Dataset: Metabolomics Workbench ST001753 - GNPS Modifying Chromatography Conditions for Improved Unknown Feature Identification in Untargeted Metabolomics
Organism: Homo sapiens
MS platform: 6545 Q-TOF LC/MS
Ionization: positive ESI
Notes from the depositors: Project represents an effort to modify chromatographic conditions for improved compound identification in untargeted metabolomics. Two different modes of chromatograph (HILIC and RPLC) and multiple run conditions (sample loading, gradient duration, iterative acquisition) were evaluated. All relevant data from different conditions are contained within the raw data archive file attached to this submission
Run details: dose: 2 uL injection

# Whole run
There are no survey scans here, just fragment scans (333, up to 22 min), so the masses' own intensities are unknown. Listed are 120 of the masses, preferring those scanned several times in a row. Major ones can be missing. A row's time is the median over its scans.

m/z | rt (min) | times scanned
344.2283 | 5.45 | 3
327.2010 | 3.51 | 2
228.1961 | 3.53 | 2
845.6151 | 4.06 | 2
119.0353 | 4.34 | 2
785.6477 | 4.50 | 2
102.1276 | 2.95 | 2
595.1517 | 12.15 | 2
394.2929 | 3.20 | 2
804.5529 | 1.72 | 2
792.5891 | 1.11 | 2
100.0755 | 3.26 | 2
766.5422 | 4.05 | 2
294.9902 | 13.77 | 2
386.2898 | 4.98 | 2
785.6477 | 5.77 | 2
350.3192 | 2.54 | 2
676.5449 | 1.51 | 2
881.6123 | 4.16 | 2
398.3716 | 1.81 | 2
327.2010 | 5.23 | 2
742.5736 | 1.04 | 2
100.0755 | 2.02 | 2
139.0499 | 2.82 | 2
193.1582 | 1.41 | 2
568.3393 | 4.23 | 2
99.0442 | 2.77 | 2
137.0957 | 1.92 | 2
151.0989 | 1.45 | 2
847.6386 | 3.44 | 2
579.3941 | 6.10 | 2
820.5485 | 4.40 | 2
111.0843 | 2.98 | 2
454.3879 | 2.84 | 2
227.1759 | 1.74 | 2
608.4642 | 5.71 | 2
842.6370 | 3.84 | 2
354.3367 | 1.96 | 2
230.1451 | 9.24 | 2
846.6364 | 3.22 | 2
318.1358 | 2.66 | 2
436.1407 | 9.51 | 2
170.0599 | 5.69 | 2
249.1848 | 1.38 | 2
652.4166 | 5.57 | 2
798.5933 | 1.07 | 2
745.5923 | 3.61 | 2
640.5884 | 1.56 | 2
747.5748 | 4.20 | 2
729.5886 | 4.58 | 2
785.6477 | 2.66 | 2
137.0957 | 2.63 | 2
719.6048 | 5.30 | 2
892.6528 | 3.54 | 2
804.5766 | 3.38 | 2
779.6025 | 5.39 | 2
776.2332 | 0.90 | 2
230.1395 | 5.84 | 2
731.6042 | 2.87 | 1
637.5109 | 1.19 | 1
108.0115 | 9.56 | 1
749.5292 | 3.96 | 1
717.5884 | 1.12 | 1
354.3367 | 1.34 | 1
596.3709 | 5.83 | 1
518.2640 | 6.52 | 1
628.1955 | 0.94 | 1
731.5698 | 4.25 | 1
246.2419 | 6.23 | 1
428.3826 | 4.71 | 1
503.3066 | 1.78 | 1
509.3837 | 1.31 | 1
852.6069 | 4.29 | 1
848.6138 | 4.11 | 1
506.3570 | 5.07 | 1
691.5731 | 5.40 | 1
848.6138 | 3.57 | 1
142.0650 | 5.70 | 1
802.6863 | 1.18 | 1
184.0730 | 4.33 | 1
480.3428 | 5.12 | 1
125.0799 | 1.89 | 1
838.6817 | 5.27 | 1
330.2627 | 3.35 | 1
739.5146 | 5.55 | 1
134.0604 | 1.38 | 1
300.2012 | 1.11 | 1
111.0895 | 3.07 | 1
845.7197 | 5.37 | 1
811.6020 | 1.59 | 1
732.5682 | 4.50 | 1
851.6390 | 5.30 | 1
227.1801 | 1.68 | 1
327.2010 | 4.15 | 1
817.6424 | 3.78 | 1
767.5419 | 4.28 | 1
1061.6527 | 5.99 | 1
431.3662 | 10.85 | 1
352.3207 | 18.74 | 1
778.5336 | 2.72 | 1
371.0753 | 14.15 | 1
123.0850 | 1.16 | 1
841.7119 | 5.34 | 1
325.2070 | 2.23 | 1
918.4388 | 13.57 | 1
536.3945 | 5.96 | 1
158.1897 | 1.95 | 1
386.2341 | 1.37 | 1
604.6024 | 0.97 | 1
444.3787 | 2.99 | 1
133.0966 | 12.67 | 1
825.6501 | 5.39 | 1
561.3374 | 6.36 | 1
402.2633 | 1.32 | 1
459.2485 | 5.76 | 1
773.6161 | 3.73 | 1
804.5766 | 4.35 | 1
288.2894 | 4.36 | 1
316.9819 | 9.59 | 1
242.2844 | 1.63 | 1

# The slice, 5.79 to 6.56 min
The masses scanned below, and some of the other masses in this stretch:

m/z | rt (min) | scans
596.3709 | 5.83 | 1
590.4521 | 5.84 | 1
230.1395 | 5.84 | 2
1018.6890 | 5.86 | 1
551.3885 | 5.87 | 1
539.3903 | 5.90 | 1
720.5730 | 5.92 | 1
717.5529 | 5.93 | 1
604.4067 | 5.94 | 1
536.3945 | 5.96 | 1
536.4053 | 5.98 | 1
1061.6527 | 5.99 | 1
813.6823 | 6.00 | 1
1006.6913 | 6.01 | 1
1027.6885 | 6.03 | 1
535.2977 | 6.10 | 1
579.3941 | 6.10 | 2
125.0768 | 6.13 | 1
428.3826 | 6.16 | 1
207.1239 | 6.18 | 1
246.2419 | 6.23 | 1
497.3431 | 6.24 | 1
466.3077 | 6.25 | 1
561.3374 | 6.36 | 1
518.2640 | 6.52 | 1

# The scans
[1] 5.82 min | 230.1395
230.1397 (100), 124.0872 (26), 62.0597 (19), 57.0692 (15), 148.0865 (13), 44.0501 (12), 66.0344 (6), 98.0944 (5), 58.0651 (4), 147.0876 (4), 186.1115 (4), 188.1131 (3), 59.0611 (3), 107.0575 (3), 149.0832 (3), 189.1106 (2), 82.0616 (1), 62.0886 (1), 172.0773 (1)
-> Tentative composition C12H16N5+.
Peaks:
- 44.0501 C2H6N+
- 57.0692 C4H9+
- 58.0651 C3H8N+
- 59.0611 C2H7N2+
- 66.0344 C4H4N+
- 124.0872 C6H10N3+
- 148.0865 C8H10N3+ (C4H6N2 lost)
- 230.1397 precursor

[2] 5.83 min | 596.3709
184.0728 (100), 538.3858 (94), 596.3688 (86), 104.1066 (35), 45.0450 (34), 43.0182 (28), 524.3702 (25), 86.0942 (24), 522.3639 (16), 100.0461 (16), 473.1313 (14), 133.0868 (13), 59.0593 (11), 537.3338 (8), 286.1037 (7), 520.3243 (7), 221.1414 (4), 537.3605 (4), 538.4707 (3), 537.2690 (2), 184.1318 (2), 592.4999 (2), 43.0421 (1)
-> Fragments are those of a lysophosphatidylcholine. Mass fits LPC 24:6, C32H54NO7P, as [M+H]+.
Peaks:
- 43.0182 C2H3O+
- 104.1066 C5H14NO+
- 184.0728 C5H15NO4P+
- 286.1037 C9H21NO7P+
- 537.3338 C30H50O6P+ (C2H5NO lost)
- 596.3688 precursor

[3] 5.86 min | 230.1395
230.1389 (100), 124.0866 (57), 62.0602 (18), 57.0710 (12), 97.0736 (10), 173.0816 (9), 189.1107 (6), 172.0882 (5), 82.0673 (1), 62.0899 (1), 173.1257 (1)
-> Tentative composition C12H16N5+. This scan alone may not settle the call.
Peaks:
- 57.0710 C4H9+
- 124.0866 C6H10N3+
- 173.0816 C9H9N4+ (C3H7N lost)
- 230.1389 precursor

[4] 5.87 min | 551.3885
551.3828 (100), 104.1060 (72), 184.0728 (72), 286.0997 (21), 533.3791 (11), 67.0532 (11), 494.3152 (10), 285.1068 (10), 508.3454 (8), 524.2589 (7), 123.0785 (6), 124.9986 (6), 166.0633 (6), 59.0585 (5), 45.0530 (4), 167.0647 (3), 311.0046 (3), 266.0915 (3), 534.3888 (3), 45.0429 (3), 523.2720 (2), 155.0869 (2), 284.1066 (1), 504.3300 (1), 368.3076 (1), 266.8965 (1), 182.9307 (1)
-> Losses from the precursor: H2O to 533.3791. Fragments with one fitting formula: 104.1060 C5H14NO+. Commonly read as 104.1060 (choline), though other structures fit. Ranked ion formulas (unconfirmed): C31H55N2O4S+ 0.12. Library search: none.

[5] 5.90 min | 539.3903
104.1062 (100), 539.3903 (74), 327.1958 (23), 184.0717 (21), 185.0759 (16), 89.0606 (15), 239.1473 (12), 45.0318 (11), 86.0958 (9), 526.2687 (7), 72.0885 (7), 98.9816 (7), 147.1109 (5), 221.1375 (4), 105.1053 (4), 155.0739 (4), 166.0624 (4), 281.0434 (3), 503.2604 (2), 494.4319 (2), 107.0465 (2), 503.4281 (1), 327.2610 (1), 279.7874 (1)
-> Fragments with one fitting formula: 104.1062 C5H14NO+, 89.0606 C4H9O2+, 86.0958 C5H12N+. Commonly read as 104.1062 (choline), 89.0606 (polyethylene glycol unit), though other structures fit. Formula: undetermined. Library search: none.

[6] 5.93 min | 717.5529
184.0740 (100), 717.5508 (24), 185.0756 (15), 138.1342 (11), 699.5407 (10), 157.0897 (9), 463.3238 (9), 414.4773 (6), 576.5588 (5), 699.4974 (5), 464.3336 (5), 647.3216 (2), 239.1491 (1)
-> Probably SM 34:2;O3, C39H77N2O7P, as [M+H]+.
Peaks:
- 184.0740 C5H15NO4P+
- 699.5407 C39H76N2O6P+ (H2O lost)
- 717.5508 precursor

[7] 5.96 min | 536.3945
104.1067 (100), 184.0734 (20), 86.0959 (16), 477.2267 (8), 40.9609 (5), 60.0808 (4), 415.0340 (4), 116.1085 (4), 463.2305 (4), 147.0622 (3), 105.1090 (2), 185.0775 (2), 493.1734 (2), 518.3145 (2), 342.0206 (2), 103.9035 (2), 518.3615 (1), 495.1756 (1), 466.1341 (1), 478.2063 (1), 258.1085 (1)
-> Fragments with one fitting formula: 104.1067 C5H14NO+, 86.0959 C5H12N+. Commonly read as 104.1067 (choline), though other structures fit. Ranked ion formulas (unconfirmed): C31H54NO6+ 0.37. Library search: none.

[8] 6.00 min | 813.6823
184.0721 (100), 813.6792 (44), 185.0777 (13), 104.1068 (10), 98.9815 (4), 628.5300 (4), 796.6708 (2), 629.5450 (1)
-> Fragments are those of a sphingomyelin. Mass fits SM 42:2;O2, C47H93N2O6P, as [M+H]+.
Peaks:
- 104.1068 C5H14NO+
- 184.0721 C5H15NO4P+
- 813.6792 precursor

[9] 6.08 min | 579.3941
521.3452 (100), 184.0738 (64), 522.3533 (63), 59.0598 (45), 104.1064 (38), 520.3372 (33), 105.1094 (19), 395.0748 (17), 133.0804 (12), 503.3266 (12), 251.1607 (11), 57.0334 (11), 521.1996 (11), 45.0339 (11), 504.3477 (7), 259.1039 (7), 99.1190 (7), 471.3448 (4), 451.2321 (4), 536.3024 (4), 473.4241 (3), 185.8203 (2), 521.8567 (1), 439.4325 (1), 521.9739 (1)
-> Fragments with one fitting formula: 104.1064 C5H14NO+, 59.0598 C2H7N2+, 57.0334 C3H5O+, 45.0339 C2H5O+. Commonly read as 104.1064 (choline), though other structures fit. Formula: undetermined. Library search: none.

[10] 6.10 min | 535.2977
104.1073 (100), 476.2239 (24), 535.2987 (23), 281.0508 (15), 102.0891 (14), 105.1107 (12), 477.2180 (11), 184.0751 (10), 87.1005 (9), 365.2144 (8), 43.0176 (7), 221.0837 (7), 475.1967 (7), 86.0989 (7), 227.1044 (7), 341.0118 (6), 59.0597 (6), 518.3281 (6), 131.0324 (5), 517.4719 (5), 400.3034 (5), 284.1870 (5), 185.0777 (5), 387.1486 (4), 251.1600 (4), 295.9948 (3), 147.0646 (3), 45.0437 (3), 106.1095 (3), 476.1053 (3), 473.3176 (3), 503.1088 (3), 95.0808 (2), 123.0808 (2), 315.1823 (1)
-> Losses from the precursor: C3H9N to 476.2239. Fragments with one fitting formula: 104.1073 C5H14NO+, 59.0597 C2H7N2+, 43.0176 C2H3O+. Commonly read as 104.1073 (choline), though other structures fit. Formula: undetermined. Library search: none.

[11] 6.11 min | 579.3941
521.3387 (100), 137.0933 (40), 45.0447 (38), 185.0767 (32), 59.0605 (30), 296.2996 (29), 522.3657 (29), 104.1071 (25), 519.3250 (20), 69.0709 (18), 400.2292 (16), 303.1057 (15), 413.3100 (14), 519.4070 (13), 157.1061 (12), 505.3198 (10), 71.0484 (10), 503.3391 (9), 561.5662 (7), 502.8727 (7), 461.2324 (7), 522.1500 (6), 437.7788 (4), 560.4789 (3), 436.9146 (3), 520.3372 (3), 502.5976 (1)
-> Fragments with one fitting formula: 104.1071 C5H14NO+, 69.0709 C5H9+, 59.0605 C2H7N2+. Commonly read as 104.1071 (choline), though other structures fit. Formula: undetermined. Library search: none.

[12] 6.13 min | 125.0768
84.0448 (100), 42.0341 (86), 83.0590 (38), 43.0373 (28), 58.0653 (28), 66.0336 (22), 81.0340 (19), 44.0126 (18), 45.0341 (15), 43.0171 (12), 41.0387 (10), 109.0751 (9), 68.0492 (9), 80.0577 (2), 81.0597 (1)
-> Formula: undetermined. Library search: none.

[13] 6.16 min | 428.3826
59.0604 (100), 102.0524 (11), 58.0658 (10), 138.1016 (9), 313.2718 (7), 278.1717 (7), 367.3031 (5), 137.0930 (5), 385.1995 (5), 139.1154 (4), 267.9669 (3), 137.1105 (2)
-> Fragments with one fitting formula: 59.0604 C2H7N2+, 58.0658 C3H8N+. Formula: undetermined. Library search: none.

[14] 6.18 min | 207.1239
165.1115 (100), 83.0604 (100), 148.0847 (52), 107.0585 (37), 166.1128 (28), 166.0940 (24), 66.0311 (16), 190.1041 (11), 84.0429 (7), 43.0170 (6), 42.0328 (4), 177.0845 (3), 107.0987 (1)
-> Tentative composition C10H15N4O+. The call may need more than this one scan. Much of the strong signal is not assigned to this ion.

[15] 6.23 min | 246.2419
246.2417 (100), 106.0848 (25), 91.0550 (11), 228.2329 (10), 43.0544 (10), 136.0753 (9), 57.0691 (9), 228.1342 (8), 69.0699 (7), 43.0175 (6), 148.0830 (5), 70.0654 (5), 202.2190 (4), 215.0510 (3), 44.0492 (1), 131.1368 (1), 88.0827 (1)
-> C14H32NO2+; most likely C14H31NO2 as [M+H]+. No structure assigned.

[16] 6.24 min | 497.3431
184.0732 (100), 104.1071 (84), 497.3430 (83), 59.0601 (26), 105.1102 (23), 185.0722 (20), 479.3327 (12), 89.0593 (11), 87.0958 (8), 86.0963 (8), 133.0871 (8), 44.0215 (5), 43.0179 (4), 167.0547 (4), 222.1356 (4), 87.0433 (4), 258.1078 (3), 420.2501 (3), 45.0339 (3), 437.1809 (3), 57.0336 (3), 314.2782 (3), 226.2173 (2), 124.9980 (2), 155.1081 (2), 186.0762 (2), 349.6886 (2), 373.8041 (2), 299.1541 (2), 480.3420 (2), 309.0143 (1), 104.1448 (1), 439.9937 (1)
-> Losses from the precursor: H2O to 479.3327. Fragments with one fitting formula: 104.1071 C5H14NO+, 89.0593 C4H9O2+, 86.0963 C5H12N+, 59.0601 C2H7N2+. Commonly read as 104.1071 (choline), though other structures fit. Formula: undetermined. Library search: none.

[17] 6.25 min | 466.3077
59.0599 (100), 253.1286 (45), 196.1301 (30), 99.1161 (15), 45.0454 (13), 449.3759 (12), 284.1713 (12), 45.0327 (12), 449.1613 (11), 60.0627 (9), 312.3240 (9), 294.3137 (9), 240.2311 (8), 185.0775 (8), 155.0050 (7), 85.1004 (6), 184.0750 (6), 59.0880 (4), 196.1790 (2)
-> Fragments with one fitting formula: 99.1161 C7H15+, 85.1004 C6H13+, 59.0599 C2H7N2+, 45.0327 C2H5O+. Formula: undetermined. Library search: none.

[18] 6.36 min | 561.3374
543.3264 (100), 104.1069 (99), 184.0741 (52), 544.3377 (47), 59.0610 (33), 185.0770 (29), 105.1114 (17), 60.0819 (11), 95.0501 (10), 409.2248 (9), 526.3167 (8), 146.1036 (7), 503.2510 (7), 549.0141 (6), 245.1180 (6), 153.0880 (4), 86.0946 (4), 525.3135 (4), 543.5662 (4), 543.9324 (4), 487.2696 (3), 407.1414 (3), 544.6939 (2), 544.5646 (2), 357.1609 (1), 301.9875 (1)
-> Losses from the precursor: H2O to 543.3264. Ranked ion formulas (unconfirmed): C27H49N2O10+ 0.56. Top candidate: [M+H]+ of C27H48N2O10. Assuming C27H49N2O10+: assigned product ions: 543.3264 C27H47N2O9+, 245.1180 C15H17O3+, 185.0770 C4H13N2O6+, 104.1069 C5H14NO+, 95.0501 C6H7O+, 60.0819 C3H10N+, 59.0610 C2H7N2+. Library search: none.

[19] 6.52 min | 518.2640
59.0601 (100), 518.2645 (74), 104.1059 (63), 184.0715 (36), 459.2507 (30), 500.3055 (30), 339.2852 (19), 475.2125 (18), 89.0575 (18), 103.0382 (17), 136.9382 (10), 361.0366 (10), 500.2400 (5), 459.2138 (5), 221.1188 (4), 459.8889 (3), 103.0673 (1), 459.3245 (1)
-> Fragments with one fitting formula: 104.1059 C5H14NO+, 103.0382 C4H7O3+, 59.0601 C2H7N2+. Commonly read as 104.1059 (choline), though other structures fit. Formula: undetermined. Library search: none.

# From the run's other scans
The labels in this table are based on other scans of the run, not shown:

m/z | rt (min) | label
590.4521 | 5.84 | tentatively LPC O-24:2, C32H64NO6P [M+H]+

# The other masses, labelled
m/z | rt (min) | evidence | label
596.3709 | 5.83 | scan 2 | LPC 24:6, C32H54NO7P [M+H]+
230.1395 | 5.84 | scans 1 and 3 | tentatively C12H16N5+
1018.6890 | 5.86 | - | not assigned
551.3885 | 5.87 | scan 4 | not assigned
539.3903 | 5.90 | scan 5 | not assigned
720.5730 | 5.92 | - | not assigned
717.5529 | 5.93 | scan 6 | likely SM 34:2;O3, C39H77N2O7P [M+H]+
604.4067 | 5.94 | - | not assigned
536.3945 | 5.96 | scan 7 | not assigned
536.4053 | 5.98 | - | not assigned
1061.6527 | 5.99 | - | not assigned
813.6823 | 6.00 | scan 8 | SM 42:2;O2, C47H93N2O6P [M+H]+
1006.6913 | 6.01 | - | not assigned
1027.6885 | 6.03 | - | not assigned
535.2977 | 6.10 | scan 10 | not assigned
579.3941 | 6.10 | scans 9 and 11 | not assigned
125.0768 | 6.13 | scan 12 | not assigned
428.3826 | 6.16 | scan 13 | not assigned
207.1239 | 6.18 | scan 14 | tentatively C10H15N4O+ (the spectrum may be mixed)
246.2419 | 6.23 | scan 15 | probably C14H31NO2 [M+H]+
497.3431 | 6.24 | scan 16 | not assigned
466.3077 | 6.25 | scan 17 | not assigned
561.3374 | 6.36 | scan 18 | not assigned
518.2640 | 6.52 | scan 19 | not assigned